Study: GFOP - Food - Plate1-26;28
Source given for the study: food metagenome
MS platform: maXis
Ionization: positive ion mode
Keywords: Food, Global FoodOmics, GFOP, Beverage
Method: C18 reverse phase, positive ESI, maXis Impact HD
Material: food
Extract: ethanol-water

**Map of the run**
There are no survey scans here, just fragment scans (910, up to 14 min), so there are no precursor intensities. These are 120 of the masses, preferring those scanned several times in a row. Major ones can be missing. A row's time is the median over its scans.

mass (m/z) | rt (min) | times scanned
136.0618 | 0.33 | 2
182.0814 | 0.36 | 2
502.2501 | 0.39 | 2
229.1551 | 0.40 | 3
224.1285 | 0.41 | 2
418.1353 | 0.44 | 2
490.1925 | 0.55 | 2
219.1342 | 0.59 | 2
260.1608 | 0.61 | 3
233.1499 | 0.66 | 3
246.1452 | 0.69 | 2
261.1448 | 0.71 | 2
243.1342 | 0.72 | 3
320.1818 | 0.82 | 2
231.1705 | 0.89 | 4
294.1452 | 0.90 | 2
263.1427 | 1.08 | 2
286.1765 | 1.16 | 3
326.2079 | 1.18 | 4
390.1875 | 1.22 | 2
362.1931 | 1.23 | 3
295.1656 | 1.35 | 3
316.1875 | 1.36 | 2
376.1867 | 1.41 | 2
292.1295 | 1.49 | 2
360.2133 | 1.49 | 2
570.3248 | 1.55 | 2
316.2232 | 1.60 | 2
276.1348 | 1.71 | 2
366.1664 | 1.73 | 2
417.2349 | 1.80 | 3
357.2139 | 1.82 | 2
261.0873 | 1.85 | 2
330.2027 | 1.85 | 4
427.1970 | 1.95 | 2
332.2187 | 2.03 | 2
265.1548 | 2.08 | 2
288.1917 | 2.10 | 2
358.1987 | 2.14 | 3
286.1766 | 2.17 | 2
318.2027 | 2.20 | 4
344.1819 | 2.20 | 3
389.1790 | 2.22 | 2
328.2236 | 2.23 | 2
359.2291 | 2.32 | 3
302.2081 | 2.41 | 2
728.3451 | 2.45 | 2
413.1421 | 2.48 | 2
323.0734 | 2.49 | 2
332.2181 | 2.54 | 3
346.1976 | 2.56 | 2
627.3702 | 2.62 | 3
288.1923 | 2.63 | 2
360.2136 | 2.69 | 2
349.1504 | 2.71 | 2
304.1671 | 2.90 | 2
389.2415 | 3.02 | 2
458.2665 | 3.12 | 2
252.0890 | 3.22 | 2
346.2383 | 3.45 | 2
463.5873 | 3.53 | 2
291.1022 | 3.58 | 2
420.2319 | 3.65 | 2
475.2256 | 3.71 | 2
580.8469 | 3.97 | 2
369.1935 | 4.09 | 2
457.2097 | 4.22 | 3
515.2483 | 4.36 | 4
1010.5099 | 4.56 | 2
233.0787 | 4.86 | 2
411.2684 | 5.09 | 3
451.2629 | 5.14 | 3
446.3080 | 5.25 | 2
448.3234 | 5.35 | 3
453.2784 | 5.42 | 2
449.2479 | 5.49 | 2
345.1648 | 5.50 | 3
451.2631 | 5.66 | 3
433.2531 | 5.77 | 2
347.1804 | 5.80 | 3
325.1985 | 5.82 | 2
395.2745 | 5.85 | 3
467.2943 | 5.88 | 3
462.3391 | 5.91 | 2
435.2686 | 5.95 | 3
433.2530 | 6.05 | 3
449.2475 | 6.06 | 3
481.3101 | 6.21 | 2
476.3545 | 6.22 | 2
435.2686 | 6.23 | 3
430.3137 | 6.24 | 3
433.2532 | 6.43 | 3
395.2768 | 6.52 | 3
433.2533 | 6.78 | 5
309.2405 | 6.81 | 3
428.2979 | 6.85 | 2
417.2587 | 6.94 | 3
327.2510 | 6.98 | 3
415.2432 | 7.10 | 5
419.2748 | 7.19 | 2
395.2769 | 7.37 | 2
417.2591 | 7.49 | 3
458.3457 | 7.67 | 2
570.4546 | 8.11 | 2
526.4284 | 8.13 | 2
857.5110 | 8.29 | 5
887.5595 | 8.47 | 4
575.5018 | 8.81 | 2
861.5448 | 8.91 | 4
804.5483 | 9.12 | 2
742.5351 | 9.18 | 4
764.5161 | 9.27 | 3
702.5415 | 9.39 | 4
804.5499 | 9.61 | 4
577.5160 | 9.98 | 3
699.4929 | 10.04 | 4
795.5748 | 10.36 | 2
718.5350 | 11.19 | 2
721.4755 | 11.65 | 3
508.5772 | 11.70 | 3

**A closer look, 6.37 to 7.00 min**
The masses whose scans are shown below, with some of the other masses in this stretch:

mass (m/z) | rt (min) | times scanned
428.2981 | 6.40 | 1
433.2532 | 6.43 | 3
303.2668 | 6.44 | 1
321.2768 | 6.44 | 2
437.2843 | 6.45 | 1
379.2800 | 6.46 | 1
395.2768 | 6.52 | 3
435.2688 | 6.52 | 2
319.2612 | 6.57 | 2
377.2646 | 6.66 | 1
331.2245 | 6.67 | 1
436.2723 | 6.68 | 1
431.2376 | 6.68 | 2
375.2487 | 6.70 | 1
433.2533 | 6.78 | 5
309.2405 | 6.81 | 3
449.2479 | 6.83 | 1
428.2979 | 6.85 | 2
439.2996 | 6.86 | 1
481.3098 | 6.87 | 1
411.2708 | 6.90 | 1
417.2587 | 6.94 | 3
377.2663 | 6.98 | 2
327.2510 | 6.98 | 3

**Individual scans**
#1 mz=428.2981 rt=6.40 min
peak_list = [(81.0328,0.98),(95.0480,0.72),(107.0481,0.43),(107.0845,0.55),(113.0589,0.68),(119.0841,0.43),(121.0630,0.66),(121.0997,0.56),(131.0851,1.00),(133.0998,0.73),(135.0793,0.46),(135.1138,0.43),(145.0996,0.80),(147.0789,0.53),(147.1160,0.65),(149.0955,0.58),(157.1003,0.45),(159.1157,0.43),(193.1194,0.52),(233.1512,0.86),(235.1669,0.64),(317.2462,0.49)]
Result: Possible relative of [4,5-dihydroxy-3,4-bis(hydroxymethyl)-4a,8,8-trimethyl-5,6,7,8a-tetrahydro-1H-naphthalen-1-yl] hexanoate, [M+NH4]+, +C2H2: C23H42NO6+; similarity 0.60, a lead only. Candidate ion formulas, none certain: C23H42NO6+, score 0.27.

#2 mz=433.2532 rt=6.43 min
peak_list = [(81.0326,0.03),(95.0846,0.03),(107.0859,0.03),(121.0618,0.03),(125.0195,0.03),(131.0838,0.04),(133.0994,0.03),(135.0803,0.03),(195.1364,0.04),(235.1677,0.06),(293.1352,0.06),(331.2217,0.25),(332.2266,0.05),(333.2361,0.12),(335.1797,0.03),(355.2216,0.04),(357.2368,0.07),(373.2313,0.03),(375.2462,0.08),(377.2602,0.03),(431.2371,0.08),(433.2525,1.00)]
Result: Likely formula C23H38O6 ([M+Na]+, ion C23H38NaO6+). A better scan would help confirm this. (p = 0.83).
Peaks:
107.0859 C8H11+
121.0618 C6H10NaO+
125.0195 C4H6NaO3+
135.0803 C9H11O+
331.2217 C19H32NaO3+
333.2361 C19H34NaO3+
335.1797 C17H28NaO5+ loss of C6H10O
355.2216 C21H32NaO3+ loss of C2H6O3
357.2368 C21H34NaO3+ loss of C2H4O3
373.2313 C21H34NaO4+ loss of C2H4O2
375.2462 C21H36NaO4+ loss of C2H2O2
433.2525 C23H38NaO6+ (precursor)

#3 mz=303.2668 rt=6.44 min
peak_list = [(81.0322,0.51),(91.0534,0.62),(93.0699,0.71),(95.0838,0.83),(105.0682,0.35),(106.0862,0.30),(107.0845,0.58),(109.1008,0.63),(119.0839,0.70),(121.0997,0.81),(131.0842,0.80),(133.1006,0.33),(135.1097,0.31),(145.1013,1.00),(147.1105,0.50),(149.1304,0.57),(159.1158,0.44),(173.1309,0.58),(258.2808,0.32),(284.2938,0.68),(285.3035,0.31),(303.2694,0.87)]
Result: Composition C21H35O+; not identified further. (p = 0.99).
Peaks:
81.0322 C5H5O+
91.0534 C7H7+
93.0699 C7H9+
95.0838 C7H11+
105.0682 C8H9+
107.0845 C8H11+
109.1008 C8H13+
119.0839 C9H11+
121.0997 C9H13+
131.0842 C10H11+
133.1006 C10H13+
145.1013 C11H13+
149.1304 C11H17+
159.1158 C12H15+
173.1309 C13H17+
303.2694 C21H35O+ (precursor)

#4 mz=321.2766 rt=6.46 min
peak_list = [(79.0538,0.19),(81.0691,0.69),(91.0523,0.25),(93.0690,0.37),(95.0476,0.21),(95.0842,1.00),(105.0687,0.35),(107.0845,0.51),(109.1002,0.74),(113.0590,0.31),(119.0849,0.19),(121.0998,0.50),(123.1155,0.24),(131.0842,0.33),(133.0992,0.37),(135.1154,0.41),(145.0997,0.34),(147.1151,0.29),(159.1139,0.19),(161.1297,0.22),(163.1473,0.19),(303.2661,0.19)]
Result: A weak lead: FA 21:3, C21H36O2, [M+H]+. (p = 0.57).
Peaks:
79.0538 C6H7+
81.0691 C6H9+
91.0523 C7H7+
93.0690 C7H9+
95.0476 C6H7O+
95.0842 C7H11+
105.0687 C8H9+
107.0845 C8H11+
109.1002 C8H13+
113.0590 C6H9O2+
119.0849 C9H11+
121.0998 C9H13+
123.1155 C9H15+
131.0842 C10H11+
133.0992 C10H13+
135.1154 C10H15+
145.0997 C11H13+
147.1151 C11H15+
163.1473 C12H19+
303.2661 C21H35O+ loss of H2O

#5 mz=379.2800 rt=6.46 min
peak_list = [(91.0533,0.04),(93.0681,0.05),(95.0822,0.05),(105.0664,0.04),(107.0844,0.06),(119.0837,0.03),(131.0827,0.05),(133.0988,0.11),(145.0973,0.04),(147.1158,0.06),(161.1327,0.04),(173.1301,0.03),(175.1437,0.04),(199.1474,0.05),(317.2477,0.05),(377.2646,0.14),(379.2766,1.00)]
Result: Candidate ion formulas, none certain: C18H39N2O6+, score 0.13.

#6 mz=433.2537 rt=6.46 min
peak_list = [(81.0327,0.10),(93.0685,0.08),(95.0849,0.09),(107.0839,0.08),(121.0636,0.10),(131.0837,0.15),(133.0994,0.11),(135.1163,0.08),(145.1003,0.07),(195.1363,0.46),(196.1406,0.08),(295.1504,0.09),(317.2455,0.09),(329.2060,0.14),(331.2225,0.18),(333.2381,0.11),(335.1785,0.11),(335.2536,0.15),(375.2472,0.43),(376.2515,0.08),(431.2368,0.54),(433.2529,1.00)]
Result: Likely formula C23H38O6 ([M+Na]+, ion C23H38NaO6+). A better scan would help confirm this. (p = 0.81).
Peaks:
95.0849 C7H11+
135.1163 C10H15+
329.2060 C19H30NaO3+
335.1785 C17H28NaO5+ loss of C6H10O
375.2472 C21H36NaO4+ loss of C2H2O2
433.2529 C23H38NaO6+ (precursor)

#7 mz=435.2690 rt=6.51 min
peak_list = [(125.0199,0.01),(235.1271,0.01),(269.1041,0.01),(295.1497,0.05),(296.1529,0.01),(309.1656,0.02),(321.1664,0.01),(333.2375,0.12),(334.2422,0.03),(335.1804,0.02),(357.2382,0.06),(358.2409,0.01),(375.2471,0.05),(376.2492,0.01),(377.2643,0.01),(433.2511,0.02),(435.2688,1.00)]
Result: Likely formula C23H40O6 ([M+Na]+, ion C23H40NaO6+). (p = 0.96).
Peaks:
125.0199 C4H6NaO3+
295.1497 C14H24NaO5+
321.1664 C16H26NaO5+
333.2375 C19H34NaO3+
335.1804 C17H28NaO5+
375.2471 C21H36NaO4+ loss of C2H4O2
435.2688 C23H40NaO6+ (precursor)

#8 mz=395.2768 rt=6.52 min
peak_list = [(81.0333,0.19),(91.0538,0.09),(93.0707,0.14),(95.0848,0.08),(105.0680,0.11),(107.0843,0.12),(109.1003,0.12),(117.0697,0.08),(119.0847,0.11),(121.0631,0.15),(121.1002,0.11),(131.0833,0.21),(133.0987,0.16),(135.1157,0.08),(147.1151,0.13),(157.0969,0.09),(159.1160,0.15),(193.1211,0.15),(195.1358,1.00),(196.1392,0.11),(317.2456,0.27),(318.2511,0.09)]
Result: Tentative composition C23H39O5+. A better scan would help confirm this. (p = 0.69).
Peaks:
81.0333 C5H5O+
91.0538 C7H7+
93.0707 C7H9+
95.0848 C7H11+
105.0680 C8H9+
107.0843 C8H11+
109.1003 C8H13+
117.0697 C9H9+
119.0847 C9H11+
121.0631 C8H9O+
121.1002 C9H13+
135.1157 C10H15+
147.1151 C11H15+
159.1160 C12H15+
193.1211 C12H17O2+
195.1358 C12H19O2+
317.2456 C21H33O2+ loss of C2H6O3

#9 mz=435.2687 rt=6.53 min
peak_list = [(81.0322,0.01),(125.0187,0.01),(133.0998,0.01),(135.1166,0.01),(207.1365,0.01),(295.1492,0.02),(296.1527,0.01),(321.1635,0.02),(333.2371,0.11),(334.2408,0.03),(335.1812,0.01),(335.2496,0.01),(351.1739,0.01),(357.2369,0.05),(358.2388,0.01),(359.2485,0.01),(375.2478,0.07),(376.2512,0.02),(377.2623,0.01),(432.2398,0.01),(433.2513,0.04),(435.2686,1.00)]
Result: Likely formula C23H40O6 ([M+Na]+, ion C23H40NaO6+). (p = 0.96).
Peaks:
135.1166 C10H15+
295.1492 C14H24NaO5+
321.1635 C16H26NaO5+
333.2371 C19H34NaO3+
335.1812 C17H28NaO5+
351.1739 C17H28NaO6+ loss of C6H12
357.2369 C21H34NaO3+ loss of C2H6O3
375.2478 C21H36NaO4+ loss of C2H4O2
377.2623 C21H38NaO4+ loss of C2H2O2
435.2686 C23H40NaO6+ (precursor)

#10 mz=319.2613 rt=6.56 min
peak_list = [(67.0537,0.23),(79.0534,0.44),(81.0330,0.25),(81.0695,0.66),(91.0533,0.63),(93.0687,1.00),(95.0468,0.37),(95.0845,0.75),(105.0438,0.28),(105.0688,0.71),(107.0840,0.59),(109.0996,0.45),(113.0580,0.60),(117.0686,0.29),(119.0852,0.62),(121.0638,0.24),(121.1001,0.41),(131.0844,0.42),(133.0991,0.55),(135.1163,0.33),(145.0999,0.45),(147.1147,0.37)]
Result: Composition C21H35O2+; not identified further. (p = 1.00).
Peaks:
67.0537 C5H7+
79.0534 C6H7+
81.0330 C5H5O+
81.0695 C6H9+
91.0533 C7H7+
93.0687 C7H9+
95.0845 C7H11+
105.0688 C8H9+
107.0840 C8H11+
109.0996 C8H13+
113.0580 C6H9O2+
117.0686 C9H9+
119.0852 C9H11+
121.0638 C8H9O+
121.1001 C9H13+
131.0844 C10H11+
133.0991 C10H13+
135.1163 C10H15+
145.0999 C11H13+
147.1147 C11H15+

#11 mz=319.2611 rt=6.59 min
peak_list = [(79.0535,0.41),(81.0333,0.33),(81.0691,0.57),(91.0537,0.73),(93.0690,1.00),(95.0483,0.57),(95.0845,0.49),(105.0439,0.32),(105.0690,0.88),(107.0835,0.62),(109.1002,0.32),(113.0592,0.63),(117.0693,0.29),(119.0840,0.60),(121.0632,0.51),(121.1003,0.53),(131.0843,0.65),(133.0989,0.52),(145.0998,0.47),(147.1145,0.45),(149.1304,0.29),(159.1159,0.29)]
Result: A weak lead: FA 21:4, C21H34O2, [M+H]+. (p = 0.54).
Peaks:
79.0535 C6H7+
81.0333 C5H5O+
81.0691 C6H9+
91.0537 C7H7+
93.0690 C7H9+
95.0483 C6H7O+
95.0845 C7H11+
105.0690 C8H9+
107.0835 C8H11+
109.1002 C8H13+
113.0592 C6H9O2+
117.0693 C9H9+
119.0840 C9H11+
121.0632 C8H9O+
121.1003 C9H13+
131.0843 C10H11+
145.0998 C11H13+
149.1304 C11H17+
159.1159 C12H15+

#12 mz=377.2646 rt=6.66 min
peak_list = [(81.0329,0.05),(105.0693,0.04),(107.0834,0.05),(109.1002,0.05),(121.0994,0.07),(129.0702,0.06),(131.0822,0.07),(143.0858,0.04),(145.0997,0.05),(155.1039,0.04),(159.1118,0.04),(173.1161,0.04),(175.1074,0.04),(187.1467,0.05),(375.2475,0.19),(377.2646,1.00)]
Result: Tentative composition C21H38NaO4+. This ion alone may not settle the call. (p = 0.86).
Peaks:
81.0329 C5H5O+
105.0693 C8H9+
129.0702 C10H9+
143.0858 C11H11+
155.1039 C7H16NaO2+
173.1161 C9H17O3+
175.1074 C10H16NaO+
377.2646 C21H38NaO4+ (precursor)

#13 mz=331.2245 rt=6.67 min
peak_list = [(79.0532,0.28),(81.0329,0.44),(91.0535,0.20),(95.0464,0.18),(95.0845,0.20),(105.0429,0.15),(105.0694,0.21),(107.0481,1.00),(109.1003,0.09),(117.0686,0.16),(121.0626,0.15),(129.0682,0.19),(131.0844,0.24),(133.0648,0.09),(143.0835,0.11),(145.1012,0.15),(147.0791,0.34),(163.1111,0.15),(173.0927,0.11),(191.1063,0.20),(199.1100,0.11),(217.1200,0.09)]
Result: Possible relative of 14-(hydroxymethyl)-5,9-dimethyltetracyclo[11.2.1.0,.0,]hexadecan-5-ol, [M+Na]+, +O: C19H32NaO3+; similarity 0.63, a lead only. Candidate ion formulas, none certain: C19H32NaO3+, score 0.21.

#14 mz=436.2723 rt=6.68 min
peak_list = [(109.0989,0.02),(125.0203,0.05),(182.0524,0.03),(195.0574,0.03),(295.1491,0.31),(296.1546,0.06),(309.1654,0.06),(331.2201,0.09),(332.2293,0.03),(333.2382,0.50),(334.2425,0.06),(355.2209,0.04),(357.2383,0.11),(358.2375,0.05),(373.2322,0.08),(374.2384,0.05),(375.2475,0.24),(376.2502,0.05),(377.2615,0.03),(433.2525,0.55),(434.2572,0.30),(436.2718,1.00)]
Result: Likely formula C23H40O6 ([M+Na]+, ion C23H40NaO6+). The selected precursor is its M+1 isotope peak. (p = 0.86)

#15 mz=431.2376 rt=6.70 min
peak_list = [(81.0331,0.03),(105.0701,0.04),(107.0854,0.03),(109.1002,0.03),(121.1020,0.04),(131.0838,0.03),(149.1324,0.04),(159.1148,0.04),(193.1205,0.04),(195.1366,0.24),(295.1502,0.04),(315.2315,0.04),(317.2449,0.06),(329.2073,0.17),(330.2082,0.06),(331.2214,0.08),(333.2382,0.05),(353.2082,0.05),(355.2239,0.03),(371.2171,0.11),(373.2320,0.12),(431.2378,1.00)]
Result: Likely formula C23H36O6 ([M+Na]+, ion C23H36NaO6+). (p = 0.89).
Peaks:
81.0331 C5H5O+
105.0701 C8H9+
107.0854 C8H11+
121.1020 C9H13+
149.1324 C11H17+
331.2214 C19H32NaO3+
371.2171 C21H32NaO4+ loss of C2H4O2
373.2320 C21H34NaO4+ loss of C2H2O2
431.2378 C23H36NaO6+ (precursor)

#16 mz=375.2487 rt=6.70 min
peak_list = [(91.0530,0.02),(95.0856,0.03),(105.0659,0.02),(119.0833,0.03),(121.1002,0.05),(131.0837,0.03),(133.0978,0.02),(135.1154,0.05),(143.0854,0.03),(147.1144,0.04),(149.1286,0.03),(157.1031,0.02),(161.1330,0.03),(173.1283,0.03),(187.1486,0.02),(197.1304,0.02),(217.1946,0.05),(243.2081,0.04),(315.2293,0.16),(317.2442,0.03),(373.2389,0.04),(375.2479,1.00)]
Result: Tentative composition C21H36NaO4+. This ion alone may not settle the call. (p = 0.69).
Peaks:
95.0856 C7H11+
143.0854 C11H11+
161.1330 C12H17+
187.1486 C14H19+
315.2293 C19H32NaO2+ loss of C2H4O2
375.2479 C21H36NaO4+ (precursor)

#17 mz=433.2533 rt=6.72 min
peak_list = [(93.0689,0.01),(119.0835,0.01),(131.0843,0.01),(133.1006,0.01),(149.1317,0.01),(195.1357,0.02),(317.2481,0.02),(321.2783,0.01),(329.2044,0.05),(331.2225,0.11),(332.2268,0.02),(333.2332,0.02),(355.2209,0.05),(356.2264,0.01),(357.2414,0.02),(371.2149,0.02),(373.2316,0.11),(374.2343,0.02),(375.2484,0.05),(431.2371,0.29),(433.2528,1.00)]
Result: Likely formula C23H38O6 ([M+Na]+, ion C23H38NaO6+). A better scan would help confirm this. (p = 0.91).
Peaks:
133.1006 C10H13+
149.1317 C11H17+
329.2044 C19H30NaO3+
355.2209 C21H32NaO3+ loss of C2H6O3
371.2149 C21H32NaO4+ loss of C2H6O2
373.2316 C21H34NaO4+ loss of C2H4O2
433.2528 C23H38NaO6+ (precursor)

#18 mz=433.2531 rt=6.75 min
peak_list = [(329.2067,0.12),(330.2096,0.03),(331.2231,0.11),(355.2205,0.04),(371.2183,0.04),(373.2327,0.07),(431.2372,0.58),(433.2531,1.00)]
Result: Composition C23H38NaO6+; not identified further. A better scan would help confirm this.

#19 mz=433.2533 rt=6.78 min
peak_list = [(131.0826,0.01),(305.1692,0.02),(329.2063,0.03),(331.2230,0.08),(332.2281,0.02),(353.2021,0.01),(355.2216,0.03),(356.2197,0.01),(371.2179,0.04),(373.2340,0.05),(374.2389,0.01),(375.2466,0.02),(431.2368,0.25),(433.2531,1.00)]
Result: Composition C23H38NaO6+; not identified further. A better scan would help confirm this.

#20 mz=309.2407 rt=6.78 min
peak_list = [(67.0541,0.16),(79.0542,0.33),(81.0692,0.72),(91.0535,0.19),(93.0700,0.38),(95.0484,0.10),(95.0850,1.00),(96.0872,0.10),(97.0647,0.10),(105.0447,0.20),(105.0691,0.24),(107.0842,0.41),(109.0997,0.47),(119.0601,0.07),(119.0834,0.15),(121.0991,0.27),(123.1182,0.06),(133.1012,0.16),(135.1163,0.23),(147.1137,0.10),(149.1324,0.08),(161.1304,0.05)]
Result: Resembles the [M+H-H2O]+ spectrum of Avocadene 1-acetate (C=CCCCCCCCCCCCC(O)CC(O)COC(C)=O, m/z 311.2581); the precursor differs by -H2. (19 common, 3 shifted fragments) Ion formula C19H33O3+. The formula is firmer than the structure.
Peaks:
79.0542 C6H7+
81.0692 C6H9+
91.0535 C7H7+
93.0700 C7H9+
95.0484 C6H7O+
95.0850 C7H11+
97.0647 C6H9O+
105.0691 C8H9+
107.0842 C8H11+
109.0997 C8H13+
119.0834 C9H11+
121.0991 C9H13+
123.1182 C9H15+
133.1012 C10H13+
135.1163 C10H15+
149.1324 C11H17+
161.1304 C12H17+

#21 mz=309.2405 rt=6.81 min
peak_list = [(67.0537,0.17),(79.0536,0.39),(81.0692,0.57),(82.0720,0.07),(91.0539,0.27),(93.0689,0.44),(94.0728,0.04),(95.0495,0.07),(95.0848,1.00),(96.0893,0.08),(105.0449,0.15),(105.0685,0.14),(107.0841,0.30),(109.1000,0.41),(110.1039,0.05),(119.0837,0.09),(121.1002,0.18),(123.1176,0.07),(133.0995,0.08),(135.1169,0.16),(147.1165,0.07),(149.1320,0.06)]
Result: Composition C19H33O3+; not identified further. (p = 1.00).
Peaks:
67.0537 C5H7+
79.0536 C6H7+
81.0692 C6H9+
91.0539 C7H7+
93.0689 C7H9+
95.0495 C6H7O+
95.0848 C7H11+
105.0685 C8H9+
107.0841 C8H11+
109.1000 C8H13+
119.0837 C9H11+
121.1002 C9H13+
123.1176 C9H15+
133.0995 C10H13+
135.1169 C10H15+
147.1165 C11H15+
149.1320 C11H17+

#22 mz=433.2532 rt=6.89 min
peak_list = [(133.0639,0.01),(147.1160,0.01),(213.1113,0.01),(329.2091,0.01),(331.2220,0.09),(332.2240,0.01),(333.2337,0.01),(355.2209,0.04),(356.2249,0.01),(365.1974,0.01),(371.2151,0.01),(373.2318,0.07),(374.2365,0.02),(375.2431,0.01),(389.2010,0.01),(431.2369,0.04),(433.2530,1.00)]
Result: Likely formula C23H38O6 ([M+Na]+, ion C23H38NaO6+). (p = 0.97).
Peaks:
331.2220 C19H32NaO3+
355.2209 C21H32NaO3+ loss of C2H6O3
371.2151 C21H32NaO4+ loss of C2H6O2
373.2318 C21H34NaO4+ loss of C2H4O2
433.2530 C23H38NaO6+ (precursor)

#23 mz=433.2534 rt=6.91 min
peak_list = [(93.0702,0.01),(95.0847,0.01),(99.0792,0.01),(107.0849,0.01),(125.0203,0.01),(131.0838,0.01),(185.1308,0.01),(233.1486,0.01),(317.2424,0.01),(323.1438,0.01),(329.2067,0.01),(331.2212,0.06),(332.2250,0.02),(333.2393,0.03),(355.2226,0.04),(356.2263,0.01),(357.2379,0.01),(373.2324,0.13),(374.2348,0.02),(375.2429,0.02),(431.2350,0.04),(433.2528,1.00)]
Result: Likely formula C23H38O6 ([M+Na]+, ion C23H38NaO6+). (p = 0.94).
Peaks:
93.0702 C7H9+
99.0792 C6H11O+
107.0849 C8H11+
125.0203 C4H6NaO3+
233.1486 C13H22NaO2+
317.2424 C19H34NaO2+
323.1438 C15H24NaO6+
331.2212 C19H32NaO3+
373.2324 C21H34NaO4+ loss of C2H4O2
433.2528 C23H38NaO6+ (precursor)

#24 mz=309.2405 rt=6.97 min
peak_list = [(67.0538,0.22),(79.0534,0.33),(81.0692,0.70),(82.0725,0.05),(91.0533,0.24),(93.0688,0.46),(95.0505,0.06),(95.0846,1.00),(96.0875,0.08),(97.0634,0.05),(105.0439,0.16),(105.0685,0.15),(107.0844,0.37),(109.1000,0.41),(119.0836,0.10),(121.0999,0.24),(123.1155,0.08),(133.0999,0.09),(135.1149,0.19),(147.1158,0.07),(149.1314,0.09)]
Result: Composition C19H33O3+; not identified further. (p = 1.00).
Peaks:
67.0538 C5H7+
79.0534 C6H7+
81.0692 C6H9+
91.0533 C7H7+
93.0688 C7H9+
95.0505 C6H7O+
95.0846 C7H11+
97.0634 C6H9O+
105.0685 C8H9+
107.0844 C8H11+
109.1000 C8H13+
119.0836 C9H11+
121.0999 C9H13+
123.1155 C9H15+
133.0999 C10H13+
135.1149 C10H15+
147.1158 C11H15+
149.1314 C11H17+

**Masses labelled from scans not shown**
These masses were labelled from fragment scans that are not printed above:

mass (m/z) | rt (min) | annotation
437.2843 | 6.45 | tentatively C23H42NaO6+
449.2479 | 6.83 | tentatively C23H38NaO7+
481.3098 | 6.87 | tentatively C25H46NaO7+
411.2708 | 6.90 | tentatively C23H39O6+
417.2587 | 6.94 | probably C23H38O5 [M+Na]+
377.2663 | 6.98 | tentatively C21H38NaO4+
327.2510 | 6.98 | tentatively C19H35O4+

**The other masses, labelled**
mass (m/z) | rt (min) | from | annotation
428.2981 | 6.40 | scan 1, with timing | probably [M+NH4]+ of the molecule that gives 433.2532 (C23H38O6)
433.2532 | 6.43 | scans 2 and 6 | probably C23H38O6 [M+Na]+
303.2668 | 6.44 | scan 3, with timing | probably [M+H-H2O]+ of the molecule that gives 321.2768 (tentatively FA 21:3)
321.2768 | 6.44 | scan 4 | tentatively FA 21:3, C21H36O2 [M+H]+
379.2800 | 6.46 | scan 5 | no label
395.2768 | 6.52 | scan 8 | tentatively C23H39O5+
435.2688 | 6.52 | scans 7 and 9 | probably C23H40O6 [M+Na]+
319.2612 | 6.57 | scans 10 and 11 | tentatively FA 21:4, C21H34O2 [M+H]+
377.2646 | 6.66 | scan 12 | tentatively C21H38NaO4+
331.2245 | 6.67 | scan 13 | no label
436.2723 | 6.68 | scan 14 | perhaps an isotope peak of C23H40NaO6+
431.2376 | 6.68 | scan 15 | probably C23H36O6 [M+Na]+
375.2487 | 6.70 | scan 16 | tentatively C21H36NaO4+
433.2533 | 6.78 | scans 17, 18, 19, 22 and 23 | probably C23H38O6 [M+Na]+
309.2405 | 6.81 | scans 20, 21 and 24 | C19H33O3+
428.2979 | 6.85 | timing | probably [M+NH4]+ of the molecule that gives 433.2533 (C23H38O6)
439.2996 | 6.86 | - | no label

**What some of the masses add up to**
- At 6.43 min, 2 masses probably come from one molecule, C23H38O6: 433.2532 [M+Na]+ and 428.2981 [M+NH4]+.
- At 6.44 min, 2 masses probably come from one molecule, tentatively FA 21:3 (C21H36O2): 321.2768 [M+H]+ and 303.2668 [M+H-H2O]+.
- At 6.78 min, 2 masses probably come from one molecule, C23H38O6: 433.2533 [M+Na]+ and 428.2979 [M+NH4]+.